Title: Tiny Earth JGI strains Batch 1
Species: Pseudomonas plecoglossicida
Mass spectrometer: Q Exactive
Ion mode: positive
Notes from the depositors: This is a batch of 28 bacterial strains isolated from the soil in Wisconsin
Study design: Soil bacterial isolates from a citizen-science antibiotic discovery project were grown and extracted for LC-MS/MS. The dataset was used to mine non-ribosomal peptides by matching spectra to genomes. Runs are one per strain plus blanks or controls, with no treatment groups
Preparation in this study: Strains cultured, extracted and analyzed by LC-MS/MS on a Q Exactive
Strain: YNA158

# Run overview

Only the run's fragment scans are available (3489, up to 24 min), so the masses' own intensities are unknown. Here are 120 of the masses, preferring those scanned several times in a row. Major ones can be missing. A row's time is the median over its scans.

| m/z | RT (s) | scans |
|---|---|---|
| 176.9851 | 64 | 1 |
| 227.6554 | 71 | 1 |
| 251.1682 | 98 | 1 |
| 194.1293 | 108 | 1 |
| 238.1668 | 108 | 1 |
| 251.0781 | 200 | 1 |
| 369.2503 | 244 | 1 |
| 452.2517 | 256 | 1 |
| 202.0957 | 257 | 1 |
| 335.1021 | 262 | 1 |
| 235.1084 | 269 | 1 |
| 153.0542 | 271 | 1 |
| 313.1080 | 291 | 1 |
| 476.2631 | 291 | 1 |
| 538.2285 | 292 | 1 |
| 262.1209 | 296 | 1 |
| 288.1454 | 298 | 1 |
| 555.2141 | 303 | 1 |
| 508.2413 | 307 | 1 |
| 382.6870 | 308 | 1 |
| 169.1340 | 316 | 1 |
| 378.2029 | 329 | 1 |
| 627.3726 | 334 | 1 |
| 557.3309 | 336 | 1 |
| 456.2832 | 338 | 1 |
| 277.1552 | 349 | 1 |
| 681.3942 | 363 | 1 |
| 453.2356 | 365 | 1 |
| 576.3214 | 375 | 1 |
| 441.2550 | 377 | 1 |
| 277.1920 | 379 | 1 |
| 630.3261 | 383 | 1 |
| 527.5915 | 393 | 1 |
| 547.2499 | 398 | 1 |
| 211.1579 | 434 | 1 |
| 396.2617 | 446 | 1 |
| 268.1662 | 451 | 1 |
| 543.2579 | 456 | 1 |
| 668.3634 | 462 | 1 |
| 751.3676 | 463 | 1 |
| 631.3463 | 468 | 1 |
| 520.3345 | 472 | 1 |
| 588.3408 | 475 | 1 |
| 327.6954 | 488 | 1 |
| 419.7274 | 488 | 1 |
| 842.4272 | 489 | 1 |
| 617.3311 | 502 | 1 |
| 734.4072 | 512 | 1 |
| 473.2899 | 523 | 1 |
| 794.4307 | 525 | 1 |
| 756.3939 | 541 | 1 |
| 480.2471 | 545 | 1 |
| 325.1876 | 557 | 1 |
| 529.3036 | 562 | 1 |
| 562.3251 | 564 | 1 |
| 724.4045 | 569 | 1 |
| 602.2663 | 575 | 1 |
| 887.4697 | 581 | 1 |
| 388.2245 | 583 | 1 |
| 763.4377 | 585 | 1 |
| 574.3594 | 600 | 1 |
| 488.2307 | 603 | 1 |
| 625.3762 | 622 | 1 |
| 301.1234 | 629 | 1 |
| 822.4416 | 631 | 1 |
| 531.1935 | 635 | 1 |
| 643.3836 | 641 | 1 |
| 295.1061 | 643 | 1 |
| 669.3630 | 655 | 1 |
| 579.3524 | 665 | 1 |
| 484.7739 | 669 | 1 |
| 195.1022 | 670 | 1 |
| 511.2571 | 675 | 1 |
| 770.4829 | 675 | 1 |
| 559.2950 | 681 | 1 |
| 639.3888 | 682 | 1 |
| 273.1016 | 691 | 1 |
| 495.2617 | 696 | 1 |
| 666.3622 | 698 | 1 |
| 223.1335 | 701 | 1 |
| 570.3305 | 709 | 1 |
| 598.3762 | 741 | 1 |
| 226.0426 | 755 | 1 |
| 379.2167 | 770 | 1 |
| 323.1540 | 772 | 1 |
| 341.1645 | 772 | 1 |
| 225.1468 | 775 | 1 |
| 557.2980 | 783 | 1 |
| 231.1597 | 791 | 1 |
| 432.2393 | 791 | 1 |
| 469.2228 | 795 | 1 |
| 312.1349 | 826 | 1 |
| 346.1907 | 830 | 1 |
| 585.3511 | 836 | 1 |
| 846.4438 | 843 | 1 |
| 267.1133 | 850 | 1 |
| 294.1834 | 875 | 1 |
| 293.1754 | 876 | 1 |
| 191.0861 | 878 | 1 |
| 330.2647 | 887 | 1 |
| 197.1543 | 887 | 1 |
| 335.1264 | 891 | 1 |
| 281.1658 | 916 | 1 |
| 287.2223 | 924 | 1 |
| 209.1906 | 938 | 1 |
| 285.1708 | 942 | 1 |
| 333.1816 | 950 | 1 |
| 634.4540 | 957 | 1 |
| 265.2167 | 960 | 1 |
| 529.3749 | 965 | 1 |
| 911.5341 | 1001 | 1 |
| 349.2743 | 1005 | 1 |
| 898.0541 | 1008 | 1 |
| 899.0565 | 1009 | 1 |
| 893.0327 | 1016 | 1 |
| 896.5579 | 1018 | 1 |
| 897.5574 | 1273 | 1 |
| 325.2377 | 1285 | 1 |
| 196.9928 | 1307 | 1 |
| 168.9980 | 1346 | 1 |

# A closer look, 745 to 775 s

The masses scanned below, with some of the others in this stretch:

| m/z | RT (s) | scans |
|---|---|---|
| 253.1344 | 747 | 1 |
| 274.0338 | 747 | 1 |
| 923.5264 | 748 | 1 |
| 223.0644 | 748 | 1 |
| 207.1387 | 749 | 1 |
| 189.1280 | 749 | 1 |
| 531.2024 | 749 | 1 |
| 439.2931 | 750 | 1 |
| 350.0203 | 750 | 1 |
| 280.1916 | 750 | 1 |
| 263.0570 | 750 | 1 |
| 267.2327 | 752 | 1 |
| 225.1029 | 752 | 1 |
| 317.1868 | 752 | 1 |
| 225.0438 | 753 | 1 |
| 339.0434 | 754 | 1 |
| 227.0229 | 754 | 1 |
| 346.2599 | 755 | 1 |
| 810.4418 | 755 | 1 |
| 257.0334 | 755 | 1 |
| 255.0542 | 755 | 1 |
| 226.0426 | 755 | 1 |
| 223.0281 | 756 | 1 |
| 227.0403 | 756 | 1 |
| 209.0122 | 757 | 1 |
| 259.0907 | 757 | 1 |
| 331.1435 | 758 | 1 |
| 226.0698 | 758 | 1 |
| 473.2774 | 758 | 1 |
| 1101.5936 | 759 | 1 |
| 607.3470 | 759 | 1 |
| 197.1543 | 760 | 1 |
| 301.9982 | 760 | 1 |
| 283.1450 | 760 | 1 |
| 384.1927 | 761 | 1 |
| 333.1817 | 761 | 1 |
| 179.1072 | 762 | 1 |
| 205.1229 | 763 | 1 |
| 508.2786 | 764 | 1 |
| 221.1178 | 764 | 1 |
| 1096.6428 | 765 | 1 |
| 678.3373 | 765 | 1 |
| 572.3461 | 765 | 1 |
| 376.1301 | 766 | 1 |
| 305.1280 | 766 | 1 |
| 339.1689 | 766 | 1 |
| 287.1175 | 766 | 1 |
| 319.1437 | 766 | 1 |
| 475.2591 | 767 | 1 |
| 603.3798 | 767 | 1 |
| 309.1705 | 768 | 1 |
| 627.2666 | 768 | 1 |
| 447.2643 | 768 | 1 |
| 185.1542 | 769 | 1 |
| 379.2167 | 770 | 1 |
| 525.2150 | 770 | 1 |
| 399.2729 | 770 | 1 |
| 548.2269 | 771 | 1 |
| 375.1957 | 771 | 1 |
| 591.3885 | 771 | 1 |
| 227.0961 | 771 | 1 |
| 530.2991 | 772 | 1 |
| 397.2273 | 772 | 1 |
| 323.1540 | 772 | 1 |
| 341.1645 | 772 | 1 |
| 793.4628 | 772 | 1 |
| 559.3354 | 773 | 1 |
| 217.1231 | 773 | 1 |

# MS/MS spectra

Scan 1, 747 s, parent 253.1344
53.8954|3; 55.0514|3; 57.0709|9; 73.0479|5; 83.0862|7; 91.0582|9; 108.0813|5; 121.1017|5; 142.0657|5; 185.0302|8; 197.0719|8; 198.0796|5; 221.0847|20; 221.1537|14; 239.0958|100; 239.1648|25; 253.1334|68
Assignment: Composition C16H17N2O+; not identified further. This ion alone may not settle the call. Some main peaks are unassigned, so the spectrum may be mixed.

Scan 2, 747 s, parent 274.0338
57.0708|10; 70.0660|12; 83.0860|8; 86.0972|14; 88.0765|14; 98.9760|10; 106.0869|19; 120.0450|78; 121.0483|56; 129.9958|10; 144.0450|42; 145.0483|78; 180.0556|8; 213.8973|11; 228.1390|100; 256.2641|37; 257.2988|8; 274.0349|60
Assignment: Low-mass fragments fit 106.0869 C4H12NO2+.

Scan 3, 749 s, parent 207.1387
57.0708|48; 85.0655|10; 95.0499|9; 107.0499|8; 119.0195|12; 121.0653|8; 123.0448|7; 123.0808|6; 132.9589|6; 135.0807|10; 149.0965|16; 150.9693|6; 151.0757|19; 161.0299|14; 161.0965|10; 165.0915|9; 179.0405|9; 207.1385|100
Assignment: Ion C13H19O2+, likely [M+H]+ of C13H18O2; structure open. Estimated probability 0.90.
Assigned peaks:
- 57.0708: C4H9+
- 85.0655: C5H9O+
- 95.0499: C6H7O+
- 107.0499: C7H7O+
- 121.0653: C8H9O+ (C5H10O lost)
- 123.0448: C7H7O2+ (C6H12 lost)
- 123.0808: C8H11O+ (C5H8O lost)
- 135.0807: C9H11O+ (C4H8O lost)
- 149.0965: C10H13O+ (C3H6O lost)
- 151.0757: C9H11O2+ (C4H8 lost)
- 161.0965: C11H13O+ (C2H6O lost)
- 165.0915: C10H13O2+ (C3H6 lost)
- 207.1385: C13H19O2+ precursor

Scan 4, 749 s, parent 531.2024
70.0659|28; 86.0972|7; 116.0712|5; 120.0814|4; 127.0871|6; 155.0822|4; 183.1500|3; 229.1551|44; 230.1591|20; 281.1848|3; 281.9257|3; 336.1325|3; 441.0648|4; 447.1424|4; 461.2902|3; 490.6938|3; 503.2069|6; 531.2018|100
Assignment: Precursor loses CO to 503.2069. Low-mass fragments fit 155.0822 C7H11N2O2+, 127.0871 C6H11N2O+, 120.0814 C8H10N+, 116.0712 C5H10NO2+, 86.0972 C5H12N+.

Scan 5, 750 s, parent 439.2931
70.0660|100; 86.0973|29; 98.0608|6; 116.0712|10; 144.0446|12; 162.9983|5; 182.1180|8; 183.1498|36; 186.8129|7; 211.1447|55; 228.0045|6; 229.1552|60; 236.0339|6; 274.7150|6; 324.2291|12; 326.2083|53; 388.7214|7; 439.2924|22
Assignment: Ion C22H39N4O5+, likely [M+H]+ of C22H38N4O5; structure open. Estimated probability 0.97. Class: Polypeptides.
Candidates for C22H38N4O5 [M+H]+, with the chance of each:
- CC(C)CC(N)C(=O)N1CCCC1C(=O)N1CCCC1C(=O)NC(CC(C)C)C(=O)O: 0.04
- CCC(C)C(NC(=O)C1CCCN1C(=O)C1CCCN1C(=O)C(N)CC(C)C)C(=O)O (in silico): 0.04
- CCC(C)C(N)C(=O)N1CCCC1C(=O)N1CCCC1C(=O)NC(C(=O)O)C(C)CC (in silico): 0.03
- CCC(C)C(N)C(=O)N1CCCC1C(=O)N1CCCC1C(=O)NC(CC(C)C)C(=O)O (in silico): 0.03
- none of these: 0.86
Assigned peaks:
- 70.0660: C4H8N+
- 86.0973: C5H12N+
- 98.0608: C5H8NO+
- 116.0712: C5H10NO2+
- 144.0446: C9H6NO+
- 182.1180: C10H16NO2+
- 183.1498: C10H19N2O+
- 211.1447: C11H19N2O2+
- 229.1552: C11H21N2O3+
- 324.2291: C17H30N3O3+
- 326.2083: C16H28N3O4+
- 439.2924: C22H39N4O5+ precursor

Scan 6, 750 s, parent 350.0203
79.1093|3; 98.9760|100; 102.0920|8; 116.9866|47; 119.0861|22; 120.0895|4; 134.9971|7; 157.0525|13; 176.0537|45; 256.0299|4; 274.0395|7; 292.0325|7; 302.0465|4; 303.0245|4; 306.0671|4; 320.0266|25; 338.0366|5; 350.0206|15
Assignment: Low-mass fragments fit 119.0861 C9H11+, 102.0920 C5H12NO+.

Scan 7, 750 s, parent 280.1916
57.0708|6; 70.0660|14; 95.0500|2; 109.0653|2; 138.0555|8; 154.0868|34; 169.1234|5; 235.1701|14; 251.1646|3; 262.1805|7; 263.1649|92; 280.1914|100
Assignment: Composition C16H26NO3+; not identified further. Estimated probability 1.00.
Assigned peaks:
- 57.0708: C4H9+
- 70.0660: C4H8N+
- 138.0555: C7H8NO2+
- 154.0868: C8H12NO2+
- 169.1234: C10H17O2+
- 235.1701: C15H23O2+ (CH3NO lost)
- 262.1805: C16H24NO2+ (H2O lost)
- 263.1649: C16H23O3+ (NH3 lost)
- 280.1914: C16H26NO3+ precursor

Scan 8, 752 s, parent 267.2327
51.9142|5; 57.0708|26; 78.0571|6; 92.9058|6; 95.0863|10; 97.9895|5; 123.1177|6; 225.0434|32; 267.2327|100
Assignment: Ion formula probably C17H31O2+.

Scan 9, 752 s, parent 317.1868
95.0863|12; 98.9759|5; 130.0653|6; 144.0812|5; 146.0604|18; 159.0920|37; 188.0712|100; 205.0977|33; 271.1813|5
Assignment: Ion C18H25N2O3+, likely [M+H]+ of C18H24N2O3; structure open. Estimated probability 0.99. Class: Carboxylic acids and derivatives.
Assigned peaks:
- 95.0863: C7H11+
- 130.0653: C9H8N+
- 144.0812: C10H10N+
- 146.0604: C9H8NO+
- 159.0920: C10H11N2+
- 188.0712: C11H10NO2+
- 205.0977: C11H13N2O2+
- 271.1813: C17H23N2O+ (CH2O2 lost)

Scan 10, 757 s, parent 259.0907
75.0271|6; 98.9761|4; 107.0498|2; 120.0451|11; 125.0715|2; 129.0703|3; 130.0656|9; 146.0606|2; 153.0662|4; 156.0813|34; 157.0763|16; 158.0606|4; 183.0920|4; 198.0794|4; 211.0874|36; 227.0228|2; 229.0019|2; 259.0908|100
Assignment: Ion C14H15N2OS+, likely [M+H]+ of C14H14N2OS; structure open. Estimated probability 0.83.
Candidates for C14H14N2OS [M+H]+, with the chance of each:
- 5-(1H-indol-3-yl)-2-(2-methylsulfanylethyl)-1,3-oxazole, CSCCc1ncc(-c2c[nH]c3ccccc23)o1: 0.31
- CSc1ccccc1C=Cc1n[nH]c(=O)cc1C: 0.05
- S-[3-[2-(1H-pyrazol-5-yl)phenyl]prop-2-enyl] ethanethioate, CC(=O)SCC=Cc1ccccc1-c1ccn[nH]1: 0.03
- none of these: 0.61
Assigned peaks:
- 75.0271: C3H7S+
- 107.0498: C7H7O+
- 120.0451: C7H6NO+
- 125.0715: C6H9N2O+
- 129.0703: C10H9+
- 130.0656: C9H8N+
- 146.0606: C9H8NO+
- 156.0813: C11H10N+
- 157.0763: C10H9N2+
- 158.0606: C10H8NO+
- 183.0920: C12H11N2+ (C2H4OS lost)
- 198.0794: C12H10N2O+•
- 211.0874: C13H11N2O+ (CH4S lost)
- 259.0908: C14H15N2OS+ precursor

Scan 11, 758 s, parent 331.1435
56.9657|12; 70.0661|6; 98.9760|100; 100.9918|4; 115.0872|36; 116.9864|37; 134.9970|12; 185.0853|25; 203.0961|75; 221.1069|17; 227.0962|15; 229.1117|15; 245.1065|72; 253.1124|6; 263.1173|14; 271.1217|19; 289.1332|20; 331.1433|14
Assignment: Likely calcium adduct ion: CaC14H27O6+. Estimated probability 0.63.

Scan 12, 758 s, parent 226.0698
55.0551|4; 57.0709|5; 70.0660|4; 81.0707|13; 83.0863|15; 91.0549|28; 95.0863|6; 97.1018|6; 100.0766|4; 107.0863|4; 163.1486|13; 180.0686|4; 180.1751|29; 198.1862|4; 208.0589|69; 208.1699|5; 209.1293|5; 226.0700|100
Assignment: Composition C13H9N2O2+; not identified further. What was isolated is the M+1 isotope of that ion.

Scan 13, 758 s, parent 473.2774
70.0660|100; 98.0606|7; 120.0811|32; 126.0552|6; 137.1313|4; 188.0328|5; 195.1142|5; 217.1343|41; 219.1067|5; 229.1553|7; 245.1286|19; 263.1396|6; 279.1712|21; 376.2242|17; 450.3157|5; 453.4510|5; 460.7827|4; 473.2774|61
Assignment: Ion C25H37N4O5+, likely [M+H]+ of C25H36N4O5; structure open. Estimated probability 0.99. Class: Polypeptides.
Candidates for C25H36N4O5 [M+H]+, with the chance of each:
- CC(C)CC(NC(=O)C(Cc1ccccc1)NC(=O)C1CCCN1C(=O)C1CCCN1)C(=O)O (in silico): 0.16
- CCC(C)C(NC(=O)C(Cc1ccccc1)NC(=O)C1CCCN1C(=O)C1CCCN1)C(=O)O (in silico): 0.07
- none of these: 0.77
Assigned peaks:
- 70.0660: C4H8N+
- 98.0606: C5H8NO+
- 120.0811: C8H10N+
- 126.0552: C6H8NO2+
- 195.1142: C10H15N2O2+
- 217.1343: C13H17N2O+
- 229.1553: C11H21N2O3+
- 245.1286: C14H17N2O2+
- 263.1396: C14H19N2O3+
- 279.1712: C15H23N2O3+
- 376.2242: C20H30N3O4+ (C5H7NO lost)
- 473.2774: C25H37N4O5+ precursor

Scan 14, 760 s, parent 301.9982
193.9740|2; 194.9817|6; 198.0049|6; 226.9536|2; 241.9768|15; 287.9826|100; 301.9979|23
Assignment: Reads as inorganic or metal-containing ion. Estimated probability 0.65.

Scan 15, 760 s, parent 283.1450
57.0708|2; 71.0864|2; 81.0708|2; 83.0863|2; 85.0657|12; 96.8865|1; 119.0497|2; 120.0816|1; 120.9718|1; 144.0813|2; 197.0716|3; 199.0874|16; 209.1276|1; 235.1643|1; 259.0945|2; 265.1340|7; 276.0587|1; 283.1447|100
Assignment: Ion C17H19N2O2+, likely [M+H]+ of C17H18N2O2; structure open. Estimated probability 0.71.
Assigned peaks:
- 57.0708: C4H9+
- 71.0864: C5H11+
- 81.0708: C6H9+
- 83.0863: C6H11+
- 85.0657: C5H9O+
- 119.0497: C8H7O+
- 120.0816: C8H10N+
- 144.0813: C10H10N+
- 197.0716: C12H9N2O+ (C5H10O lost)
- 199.0874: C12H11N2O+ (C5H8O lost)
- 265.1340: C17H17N2O+ (H2O lost)
- 283.1447: C17H19N2O2+ precursor

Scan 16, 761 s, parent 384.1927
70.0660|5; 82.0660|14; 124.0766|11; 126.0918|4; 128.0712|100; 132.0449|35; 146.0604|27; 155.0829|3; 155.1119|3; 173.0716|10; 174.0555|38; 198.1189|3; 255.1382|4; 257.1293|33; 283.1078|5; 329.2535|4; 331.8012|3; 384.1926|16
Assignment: Ion C21H26N3O4+, likely [M+H]+ of C21H25N3O4; structure open. Estimated probability 0.76.
Assigned peaks:
- 70.0660: C4H8N+
- 82.0660: C5H8N+
- 124.0766: C7H10NO+
- 128.0712: C6H10NO2+
- 132.0449: C8H6NO+
- 146.0604: C9H8NO+
- 173.0716: C10H9N2O+
- 174.0555: C10H8NO2+
- 255.1382: C17H19O2+
- 257.1293: C15H17N2O2+
- 283.1078: C16H15N2O3+
- 384.1926: C21H26N3O4+ precursor

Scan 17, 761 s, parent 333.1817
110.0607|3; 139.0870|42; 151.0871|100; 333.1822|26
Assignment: Ion C18H25N2O4+, likely [M+H]+ of C18H24N2O4; structure open. Estimated probability 0.87.
Assigned peaks:
- 139.0870: C7H11N2O+
- 151.0871: C8H11N2O+
- 333.1822: C18H25N2O4+ precursor

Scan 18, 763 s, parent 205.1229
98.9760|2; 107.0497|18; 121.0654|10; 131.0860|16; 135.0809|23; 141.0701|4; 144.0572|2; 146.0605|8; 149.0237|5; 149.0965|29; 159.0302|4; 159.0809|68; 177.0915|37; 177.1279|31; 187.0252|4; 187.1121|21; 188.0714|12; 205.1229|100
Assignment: Composition C13H17O2+; not identified further. Estimated probability 0.99.
Assigned peaks:
- 107.0497: C7H7O+ (C6H10O lost)
- 121.0654: C8H9O+ (C5H8O lost)
- 131.0860: C10H11+ (C3H6O2 lost)
- 135.0809: C9H11O+ (C4H6O lost)
- 141.0701: C11H9+
- 149.0965: C10H13O+ (C3H4O lost)
- 159.0809: C11H11O+ (C2H6O lost)
- 177.0915: C11H13O2+ (C2H4 lost)
- 177.1279: C12H17O+ (CO lost)
- 187.1121: C13H15O+ (H2O lost)
- 205.1229: C13H17O2+ precursor

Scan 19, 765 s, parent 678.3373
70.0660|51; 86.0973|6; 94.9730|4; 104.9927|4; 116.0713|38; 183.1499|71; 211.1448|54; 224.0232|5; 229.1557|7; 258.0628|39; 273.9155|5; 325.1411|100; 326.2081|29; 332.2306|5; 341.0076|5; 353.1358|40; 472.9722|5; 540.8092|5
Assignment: Ranked ion formulas (unconfirmed): C35H49N3NaO9+ 0.09. Low-mass fragments fit 116.0713 C5H10NO2+.

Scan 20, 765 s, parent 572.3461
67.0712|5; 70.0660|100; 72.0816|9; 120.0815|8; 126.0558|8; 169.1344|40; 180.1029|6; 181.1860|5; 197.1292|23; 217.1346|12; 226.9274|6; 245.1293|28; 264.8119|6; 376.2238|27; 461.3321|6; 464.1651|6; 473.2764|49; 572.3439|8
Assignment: Ion C30H46N5O6+, likely [M+H]+ of C30H45N5O6; structure open. Estimated probability 0.93. Class: Polypeptides.
Candidates for C30H45N5O6 [M+H]+, with the chance of each:
- CC(C)CC(NC(=O)C(Cc1ccccc1)NC(=O)C1CCCN1C(=O)C1CCCN1C(=O)C(N)C(C)C)C(=O)O: 0.60
- none of these: 0.40
Assigned peaks:
- 70.0660: C4H8N+
- 72.0816: C4H10N+
- 120.0815: C8H10N+
- 126.0558: C6H8NO2+
- 169.1344: C9H17N2O+
- 180.1029: C10H14NO2+
- 197.1292: C10H17N2O2+
- 217.1346: C13H17N2O+
- 245.1293: C14H17N2O2+
- 376.2238: C20H30N3O4+
- 473.2764: C25H37N4O5+ (C5H9NO lost)
- 572.3439: C30H46N5O6+ precursor

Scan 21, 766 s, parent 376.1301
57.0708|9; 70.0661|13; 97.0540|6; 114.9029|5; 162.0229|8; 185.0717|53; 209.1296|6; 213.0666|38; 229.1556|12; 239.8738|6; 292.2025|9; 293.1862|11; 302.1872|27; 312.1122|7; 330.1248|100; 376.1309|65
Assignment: Ion C21H18N3O4+, likely [M+H]+ of C21H17N3O4; structure open. Estimated probability 0.94.
Candidates for C21H17N3O4 [M+H]+, with the chance of each:
- O=C(NC(Cc1ccc(O)cc1)C(=O)O)c1nccc2c1[nH]c1ccccc12 (in silico): 0.16
- O=C(NC(Cc1ccc(O)cc1)C(=O)O)c1cc2c(cn1)[nH]c1ccccc12: 0.11
- none of these: 0.73
Assigned peaks:
- 57.0708: C4H9+
- 70.0661: C4H8N+
- 185.0717: C11H9N2O+
- 213.0666: C12H9N2O2+
- 330.1248: C20H16N3O2+ (CH2O2 lost)
- 376.1309: C21H18N3O4+ precursor

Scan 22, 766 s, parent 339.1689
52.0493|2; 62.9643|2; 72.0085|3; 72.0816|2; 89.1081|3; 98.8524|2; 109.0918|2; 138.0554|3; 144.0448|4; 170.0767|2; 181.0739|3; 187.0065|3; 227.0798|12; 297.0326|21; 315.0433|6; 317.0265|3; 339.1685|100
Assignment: Low-mass fragments fit 138.0554 C7H8NO2+, 89.1081 C4H13N2+, 72.0085 C2H2NO2+.

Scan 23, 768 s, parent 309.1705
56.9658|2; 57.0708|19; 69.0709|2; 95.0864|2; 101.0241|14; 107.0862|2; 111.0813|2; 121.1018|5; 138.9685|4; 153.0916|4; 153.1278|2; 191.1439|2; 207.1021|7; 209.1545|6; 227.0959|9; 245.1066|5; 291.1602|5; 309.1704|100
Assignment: Composition C17H25O5+; not identified further. Estimated probability 0.96.
Assigned peaks:
- 57.0708: C4H9+
- 69.0709: C5H9+
- 95.0864: C7H11+
- 101.0241: C4H5O3+
- 107.0862: C8H11+
- 111.0813: C7H11O+
- 121.1018: C9H13+
- 153.0916: C9H13O2+
- 153.1278: C10H17O+
- 191.1439: C13H19O+
- 207.1021: C12H15O3+
- 209.1545: C13H21O2+
- 291.1602: C17H23O4+ (H2O lost)
- 309.1704: C17H25O5+ precursor

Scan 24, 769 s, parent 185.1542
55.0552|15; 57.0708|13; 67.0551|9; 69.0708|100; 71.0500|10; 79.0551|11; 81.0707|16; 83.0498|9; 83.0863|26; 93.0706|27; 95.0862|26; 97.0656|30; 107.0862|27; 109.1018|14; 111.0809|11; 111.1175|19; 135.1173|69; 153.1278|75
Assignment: Composition C11H21O2+; not identified further. Estimated probability 1.00.
Assigned peaks:
- 55.0552: C4H7+
- 57.0708: C4H9+
- 67.0551: C5H7+
- 69.0708: C5H9+
- 71.0500: C4H7O+
- 79.0551: C6H7+
- 81.0707: C6H9+
- 83.0498: C5H7O+
- 83.0863: C6H11+
- 93.0706: C7H9+
- 95.0862: C7H11+ (C4H10O2 lost)
- 97.0656: C6H9O+ (C5H12O lost)
- 107.0862: C8H11+
- 109.1018: C8H13+ (C3H8O2 lost)
- 111.0809: C7H11O+ (C4H10O lost)
- 111.1175: C8H15+ (C3H6O2 lost)
- 135.1173: C10H15+
- 153.1278: C10H17O+ (CH4O lost)

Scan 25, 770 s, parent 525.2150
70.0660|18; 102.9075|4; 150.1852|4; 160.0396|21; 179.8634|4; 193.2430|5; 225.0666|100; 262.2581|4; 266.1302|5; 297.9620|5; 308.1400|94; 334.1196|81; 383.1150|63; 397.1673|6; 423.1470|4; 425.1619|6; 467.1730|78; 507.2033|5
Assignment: Ion formula probably C30H29N4O5+. Estimated probability 0.54.
Assigned peaks:
- 70.0660: C4H8N+
- 160.0396: C9H6NO2+
- 225.0666: C13H9N2O2+
- 266.1302: C16H16N3O+
- 308.1400: C18H18N3O2+
- 334.1196: C19H16N3O3+
- 383.1150: C22H15N4O3+
- 397.1673: C24H21N4O2+
- 423.1470: C25H19N4O3+
- 425.1619: C25H21N4O3+
- 467.1730: C27H23N4O4+ (C3H6O lost)
- 507.2033: C30H27N4O4+ (H2O lost)

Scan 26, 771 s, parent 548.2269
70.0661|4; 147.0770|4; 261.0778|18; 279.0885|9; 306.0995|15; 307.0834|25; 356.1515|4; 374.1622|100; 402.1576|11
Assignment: No annotation.

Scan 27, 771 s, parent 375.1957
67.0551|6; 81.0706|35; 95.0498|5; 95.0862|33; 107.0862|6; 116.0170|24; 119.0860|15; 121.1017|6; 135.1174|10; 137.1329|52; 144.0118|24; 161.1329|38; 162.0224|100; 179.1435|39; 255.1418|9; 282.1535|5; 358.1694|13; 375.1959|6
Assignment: Ion formula probably C17H31N2O5S+. Estimated probability 0.62.
Assigned peaks:
- 67.0551: C5H7+
- 81.0706: C6H9+
- 95.0498: C6H7O+
- 95.0862: C7H11+
- 107.0862: C8H11+
- 116.0170: C4H6NOS+
- 119.0860: C9H11+
- 121.1017: C9H13+
- 135.1174: C10H15+
- 137.1329: C10H17+
- 144.0118: C5H6NO2S+
- 161.1329: C12H17+
- 162.0224: C5H8NO3S+
- 179.1435: C12H19O+
- 255.1418: C14H23O2S+
- 282.1535: C15H24NO2S+ (C2H7NO3 lost)
- 358.1694: C17H28NO5S+ (NH3 lost)
- 375.1959: C17H31N2O5S+ precursor

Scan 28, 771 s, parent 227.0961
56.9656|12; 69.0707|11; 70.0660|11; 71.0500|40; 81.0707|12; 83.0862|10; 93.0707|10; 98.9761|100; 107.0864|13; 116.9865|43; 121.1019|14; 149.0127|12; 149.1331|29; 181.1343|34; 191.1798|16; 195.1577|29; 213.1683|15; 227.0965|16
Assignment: Low-mass fragments fit 121.1019 C9H13+, 107.0864 C8H11+, 83.0862 C6H11+.

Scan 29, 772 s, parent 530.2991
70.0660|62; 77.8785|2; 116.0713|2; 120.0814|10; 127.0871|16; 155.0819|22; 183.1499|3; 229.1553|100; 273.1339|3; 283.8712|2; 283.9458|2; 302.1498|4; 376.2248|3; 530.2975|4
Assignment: Ion C27H40N5O6+, likely [M+H]+ of C27H39N5O6; structure open. Estimated probability 0.98. Class: Polypeptides.
Candidates for C27H39N5O6 [M+H]+, with the chance of each:
- CCC(C)C(NC(=O)C1CCCN1C(=O)C(Cc1ccccc1)NC(=O)C1CCCN1C(=O)CN)C(=O)O: 0.49
- CC(C)CC(NC(=O)C1CCCN1C(=O)C(Cc1ccccc1)NC(=O)C1CCCN1C(=O)CN)C(=O)O: 0.21
- none of these: 0.30
Assigned peaks:
- 70.0660: C4H8N+
- 120.0814: C8H10N+
- 127.0871: C6H11N2O+
- 155.0819: C7H11N2O2+
- 229.1553: C11H21N2O3+
- 530.2975: C27H40N5O6+ precursor

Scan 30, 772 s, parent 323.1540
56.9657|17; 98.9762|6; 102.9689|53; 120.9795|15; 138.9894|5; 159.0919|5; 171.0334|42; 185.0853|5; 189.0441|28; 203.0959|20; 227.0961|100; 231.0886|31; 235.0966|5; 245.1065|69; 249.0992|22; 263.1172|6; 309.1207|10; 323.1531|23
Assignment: Precursor loses C6H6 to 245.1065. Low-mass fragments fit 159.0919 C10H11N2+.

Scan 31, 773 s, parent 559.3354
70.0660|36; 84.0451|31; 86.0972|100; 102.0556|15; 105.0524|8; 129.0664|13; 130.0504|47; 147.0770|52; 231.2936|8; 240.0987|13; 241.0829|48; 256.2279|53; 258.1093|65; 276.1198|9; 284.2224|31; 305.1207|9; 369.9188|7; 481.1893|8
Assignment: Ion formula probably C26H47N4O9+. Estimated probability 0.81.
Assigned peaks:
- 70.0660: C4H8N+
- 84.0451: C4H6NO+
- 86.0972: C5H12N+
- 102.0556: C4H8NO2+
- 129.0664: C5H9N2O2+
- 130.0504: C5H8NO3+
- 147.0770: C5H11N2O3+
- 240.0987: C10H14N3O4+
- 241.0829: C10H13N2O5+
- 256.2279: C15H30NO2+
- 258.1093: C10H16N3O5+
- 276.1198: C10H18N3O6+
- 284.2224: C16H30NO3+

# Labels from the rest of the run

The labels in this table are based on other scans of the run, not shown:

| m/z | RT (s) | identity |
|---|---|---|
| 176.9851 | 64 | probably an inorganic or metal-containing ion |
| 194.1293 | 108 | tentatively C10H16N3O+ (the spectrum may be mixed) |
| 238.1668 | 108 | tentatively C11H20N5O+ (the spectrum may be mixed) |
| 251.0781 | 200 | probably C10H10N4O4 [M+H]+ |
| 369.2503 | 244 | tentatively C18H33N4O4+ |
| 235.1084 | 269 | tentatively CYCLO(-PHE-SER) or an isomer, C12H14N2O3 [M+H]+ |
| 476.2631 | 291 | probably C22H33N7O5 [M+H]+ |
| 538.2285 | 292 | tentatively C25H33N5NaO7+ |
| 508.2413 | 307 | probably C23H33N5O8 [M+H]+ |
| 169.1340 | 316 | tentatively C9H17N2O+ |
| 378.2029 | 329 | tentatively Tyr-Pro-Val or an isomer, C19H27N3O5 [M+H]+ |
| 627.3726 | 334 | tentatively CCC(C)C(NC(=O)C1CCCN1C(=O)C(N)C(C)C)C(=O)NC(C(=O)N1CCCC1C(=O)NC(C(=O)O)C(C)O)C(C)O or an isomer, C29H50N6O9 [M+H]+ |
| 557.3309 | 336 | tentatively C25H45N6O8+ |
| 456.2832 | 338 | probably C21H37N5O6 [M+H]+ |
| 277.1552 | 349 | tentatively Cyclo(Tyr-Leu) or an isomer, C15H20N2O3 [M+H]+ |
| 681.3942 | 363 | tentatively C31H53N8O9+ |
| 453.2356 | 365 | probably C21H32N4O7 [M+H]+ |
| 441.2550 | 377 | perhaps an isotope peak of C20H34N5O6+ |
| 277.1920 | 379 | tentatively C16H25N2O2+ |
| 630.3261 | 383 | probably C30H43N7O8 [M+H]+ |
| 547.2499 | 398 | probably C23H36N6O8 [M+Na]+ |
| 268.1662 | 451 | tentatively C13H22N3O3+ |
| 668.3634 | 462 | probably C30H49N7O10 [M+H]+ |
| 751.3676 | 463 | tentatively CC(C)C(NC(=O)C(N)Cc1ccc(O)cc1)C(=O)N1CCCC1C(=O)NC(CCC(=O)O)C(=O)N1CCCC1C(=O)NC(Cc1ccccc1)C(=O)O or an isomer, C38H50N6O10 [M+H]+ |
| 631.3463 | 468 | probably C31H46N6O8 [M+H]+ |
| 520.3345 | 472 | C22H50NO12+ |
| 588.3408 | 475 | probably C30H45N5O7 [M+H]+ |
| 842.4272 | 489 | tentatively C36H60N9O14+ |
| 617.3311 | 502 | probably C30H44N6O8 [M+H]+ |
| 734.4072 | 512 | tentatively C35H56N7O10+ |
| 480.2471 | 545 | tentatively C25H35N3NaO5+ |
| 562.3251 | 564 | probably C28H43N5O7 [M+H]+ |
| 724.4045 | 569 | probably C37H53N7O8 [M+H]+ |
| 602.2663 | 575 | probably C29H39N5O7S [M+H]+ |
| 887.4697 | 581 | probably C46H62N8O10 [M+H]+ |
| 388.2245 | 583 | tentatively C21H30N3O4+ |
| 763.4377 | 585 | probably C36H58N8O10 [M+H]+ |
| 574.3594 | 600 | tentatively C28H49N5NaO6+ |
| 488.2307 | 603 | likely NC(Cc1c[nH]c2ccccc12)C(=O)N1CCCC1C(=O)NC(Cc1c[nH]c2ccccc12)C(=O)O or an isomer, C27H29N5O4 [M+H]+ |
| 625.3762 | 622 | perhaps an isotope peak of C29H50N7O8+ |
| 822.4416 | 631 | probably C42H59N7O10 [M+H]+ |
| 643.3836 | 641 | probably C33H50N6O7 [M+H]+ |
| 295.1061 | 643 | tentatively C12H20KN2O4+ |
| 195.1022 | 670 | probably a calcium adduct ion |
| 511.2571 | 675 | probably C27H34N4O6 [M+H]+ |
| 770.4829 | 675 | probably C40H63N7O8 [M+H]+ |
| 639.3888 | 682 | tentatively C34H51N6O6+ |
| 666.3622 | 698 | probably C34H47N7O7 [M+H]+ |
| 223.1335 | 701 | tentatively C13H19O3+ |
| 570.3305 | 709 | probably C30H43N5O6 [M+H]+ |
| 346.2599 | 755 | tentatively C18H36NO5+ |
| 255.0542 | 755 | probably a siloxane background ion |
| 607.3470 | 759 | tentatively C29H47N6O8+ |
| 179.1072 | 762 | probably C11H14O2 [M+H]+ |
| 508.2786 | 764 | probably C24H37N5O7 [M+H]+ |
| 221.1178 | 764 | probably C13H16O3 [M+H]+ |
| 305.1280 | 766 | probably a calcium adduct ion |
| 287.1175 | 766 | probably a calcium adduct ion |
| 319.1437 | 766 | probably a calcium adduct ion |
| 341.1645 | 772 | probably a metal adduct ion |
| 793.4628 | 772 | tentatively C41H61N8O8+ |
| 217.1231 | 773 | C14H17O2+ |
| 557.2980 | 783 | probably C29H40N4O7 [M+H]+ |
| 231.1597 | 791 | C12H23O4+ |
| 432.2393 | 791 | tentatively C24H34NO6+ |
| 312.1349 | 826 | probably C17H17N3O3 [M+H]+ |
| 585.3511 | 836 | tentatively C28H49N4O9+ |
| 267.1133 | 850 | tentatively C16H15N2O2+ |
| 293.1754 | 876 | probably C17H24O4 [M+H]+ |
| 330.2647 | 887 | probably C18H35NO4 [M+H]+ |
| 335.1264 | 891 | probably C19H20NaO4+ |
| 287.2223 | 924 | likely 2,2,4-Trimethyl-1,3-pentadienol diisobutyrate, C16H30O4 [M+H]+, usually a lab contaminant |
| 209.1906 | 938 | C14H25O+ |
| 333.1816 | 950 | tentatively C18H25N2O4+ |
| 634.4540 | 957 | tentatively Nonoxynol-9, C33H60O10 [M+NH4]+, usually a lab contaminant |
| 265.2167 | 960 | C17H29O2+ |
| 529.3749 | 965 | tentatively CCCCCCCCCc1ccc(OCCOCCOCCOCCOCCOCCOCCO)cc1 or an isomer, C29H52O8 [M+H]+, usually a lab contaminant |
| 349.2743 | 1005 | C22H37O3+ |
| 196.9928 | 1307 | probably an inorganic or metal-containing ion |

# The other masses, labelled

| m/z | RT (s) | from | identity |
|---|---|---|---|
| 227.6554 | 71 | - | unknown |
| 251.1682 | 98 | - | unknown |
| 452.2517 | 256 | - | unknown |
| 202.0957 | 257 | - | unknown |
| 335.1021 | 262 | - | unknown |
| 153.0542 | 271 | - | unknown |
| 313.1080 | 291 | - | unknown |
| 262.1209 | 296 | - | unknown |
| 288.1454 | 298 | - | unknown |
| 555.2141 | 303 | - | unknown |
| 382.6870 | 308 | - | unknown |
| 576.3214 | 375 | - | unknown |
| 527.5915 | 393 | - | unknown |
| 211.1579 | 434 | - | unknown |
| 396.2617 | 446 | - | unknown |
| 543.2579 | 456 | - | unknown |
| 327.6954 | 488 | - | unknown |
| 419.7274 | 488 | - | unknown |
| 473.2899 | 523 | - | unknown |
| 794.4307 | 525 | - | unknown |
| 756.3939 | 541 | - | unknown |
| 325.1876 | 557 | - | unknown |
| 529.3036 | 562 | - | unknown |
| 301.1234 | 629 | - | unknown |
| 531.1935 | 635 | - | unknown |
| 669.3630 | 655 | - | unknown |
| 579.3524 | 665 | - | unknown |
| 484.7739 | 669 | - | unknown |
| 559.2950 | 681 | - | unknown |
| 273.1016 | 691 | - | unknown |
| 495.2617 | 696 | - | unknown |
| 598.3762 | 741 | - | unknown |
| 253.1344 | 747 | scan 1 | probably C16H17N2O+ (the spectrum may be mixed) |
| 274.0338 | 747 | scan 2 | unknown |
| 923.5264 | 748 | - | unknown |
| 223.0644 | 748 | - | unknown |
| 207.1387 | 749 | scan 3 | probably C13H18O2 [M+H]+ |
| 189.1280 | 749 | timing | probably [M+H-H2O]+ of the molecule that gives 207.1387 (C13H18O2) |
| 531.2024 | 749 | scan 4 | unknown |
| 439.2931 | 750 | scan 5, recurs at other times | probably C22H38N4O5 [M+H]+ (perhaps background, or a peak's tail) |
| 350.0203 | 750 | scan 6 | unknown |
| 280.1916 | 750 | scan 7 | C16H26NO3+ |
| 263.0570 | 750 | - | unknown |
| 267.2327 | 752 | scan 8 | tentatively C17H31O2+ |
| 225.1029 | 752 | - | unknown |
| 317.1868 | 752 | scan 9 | probably C18H24N2O3 [M+H]+ |
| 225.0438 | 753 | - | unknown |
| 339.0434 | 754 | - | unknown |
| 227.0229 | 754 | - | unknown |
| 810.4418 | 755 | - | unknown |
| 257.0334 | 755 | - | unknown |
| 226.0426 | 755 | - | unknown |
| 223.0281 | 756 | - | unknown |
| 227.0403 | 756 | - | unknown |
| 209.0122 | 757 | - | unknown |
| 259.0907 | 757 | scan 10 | probably C14H14N2OS [M+H]+ |
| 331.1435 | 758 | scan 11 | probably a calcium adduct ion |
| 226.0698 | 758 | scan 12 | perhaps an isotope peak of C13H9N2O2+ |
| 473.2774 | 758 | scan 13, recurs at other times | probably C25H36N4O5 [M+H]+ (perhaps background, or a peak's tail) |
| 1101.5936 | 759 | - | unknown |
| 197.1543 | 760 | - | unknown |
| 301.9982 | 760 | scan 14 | probably an inorganic or metal-containing ion |
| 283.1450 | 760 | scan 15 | probably C17H18N2O2 [M+H]+ |
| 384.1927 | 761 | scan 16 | probably C21H25N3O4 [M+H]+ |
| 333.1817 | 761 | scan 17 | probably C18H24N2O4 [M+H]+ |
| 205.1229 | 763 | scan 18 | C13H17O2+ |
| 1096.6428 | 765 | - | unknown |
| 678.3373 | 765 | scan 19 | unknown |
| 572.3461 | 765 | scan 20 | probably C30H45N5O6 [M+H]+ |
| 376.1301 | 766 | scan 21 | probably C21H17N3O4 [M+H]+ |
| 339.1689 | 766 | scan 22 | unknown |
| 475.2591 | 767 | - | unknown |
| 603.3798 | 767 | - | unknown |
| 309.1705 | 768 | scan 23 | C17H25O5+ |
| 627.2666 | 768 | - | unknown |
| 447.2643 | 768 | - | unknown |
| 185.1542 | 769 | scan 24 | C11H21O2+ |
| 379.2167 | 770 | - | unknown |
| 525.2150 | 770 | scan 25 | tentatively C30H29N4O5+ |
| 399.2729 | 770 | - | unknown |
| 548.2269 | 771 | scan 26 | unknown |
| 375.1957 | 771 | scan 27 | tentatively C17H31N2O5S+ |
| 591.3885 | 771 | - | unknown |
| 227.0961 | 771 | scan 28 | unknown |
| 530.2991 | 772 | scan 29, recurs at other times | probably C27H39N5O6 [M+H]+ (perhaps background, or a peak's tail) |
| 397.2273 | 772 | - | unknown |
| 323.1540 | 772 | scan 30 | unknown |
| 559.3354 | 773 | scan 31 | tentatively C26H47N4O9+ |
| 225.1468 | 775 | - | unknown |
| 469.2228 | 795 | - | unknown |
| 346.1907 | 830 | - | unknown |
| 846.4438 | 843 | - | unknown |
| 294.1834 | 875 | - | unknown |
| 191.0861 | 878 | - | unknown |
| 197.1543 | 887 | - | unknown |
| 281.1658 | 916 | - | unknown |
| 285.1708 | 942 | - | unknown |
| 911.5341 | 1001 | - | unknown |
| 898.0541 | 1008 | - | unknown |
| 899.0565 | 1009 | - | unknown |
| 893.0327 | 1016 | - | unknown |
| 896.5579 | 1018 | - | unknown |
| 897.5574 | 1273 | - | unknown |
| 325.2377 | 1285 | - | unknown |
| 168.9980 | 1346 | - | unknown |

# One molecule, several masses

- At 749 s, 2 masses probably come from one molecule, C13H18O2: 207.1387 [M+H]+ and 189.1280 [M+H-H2O]+.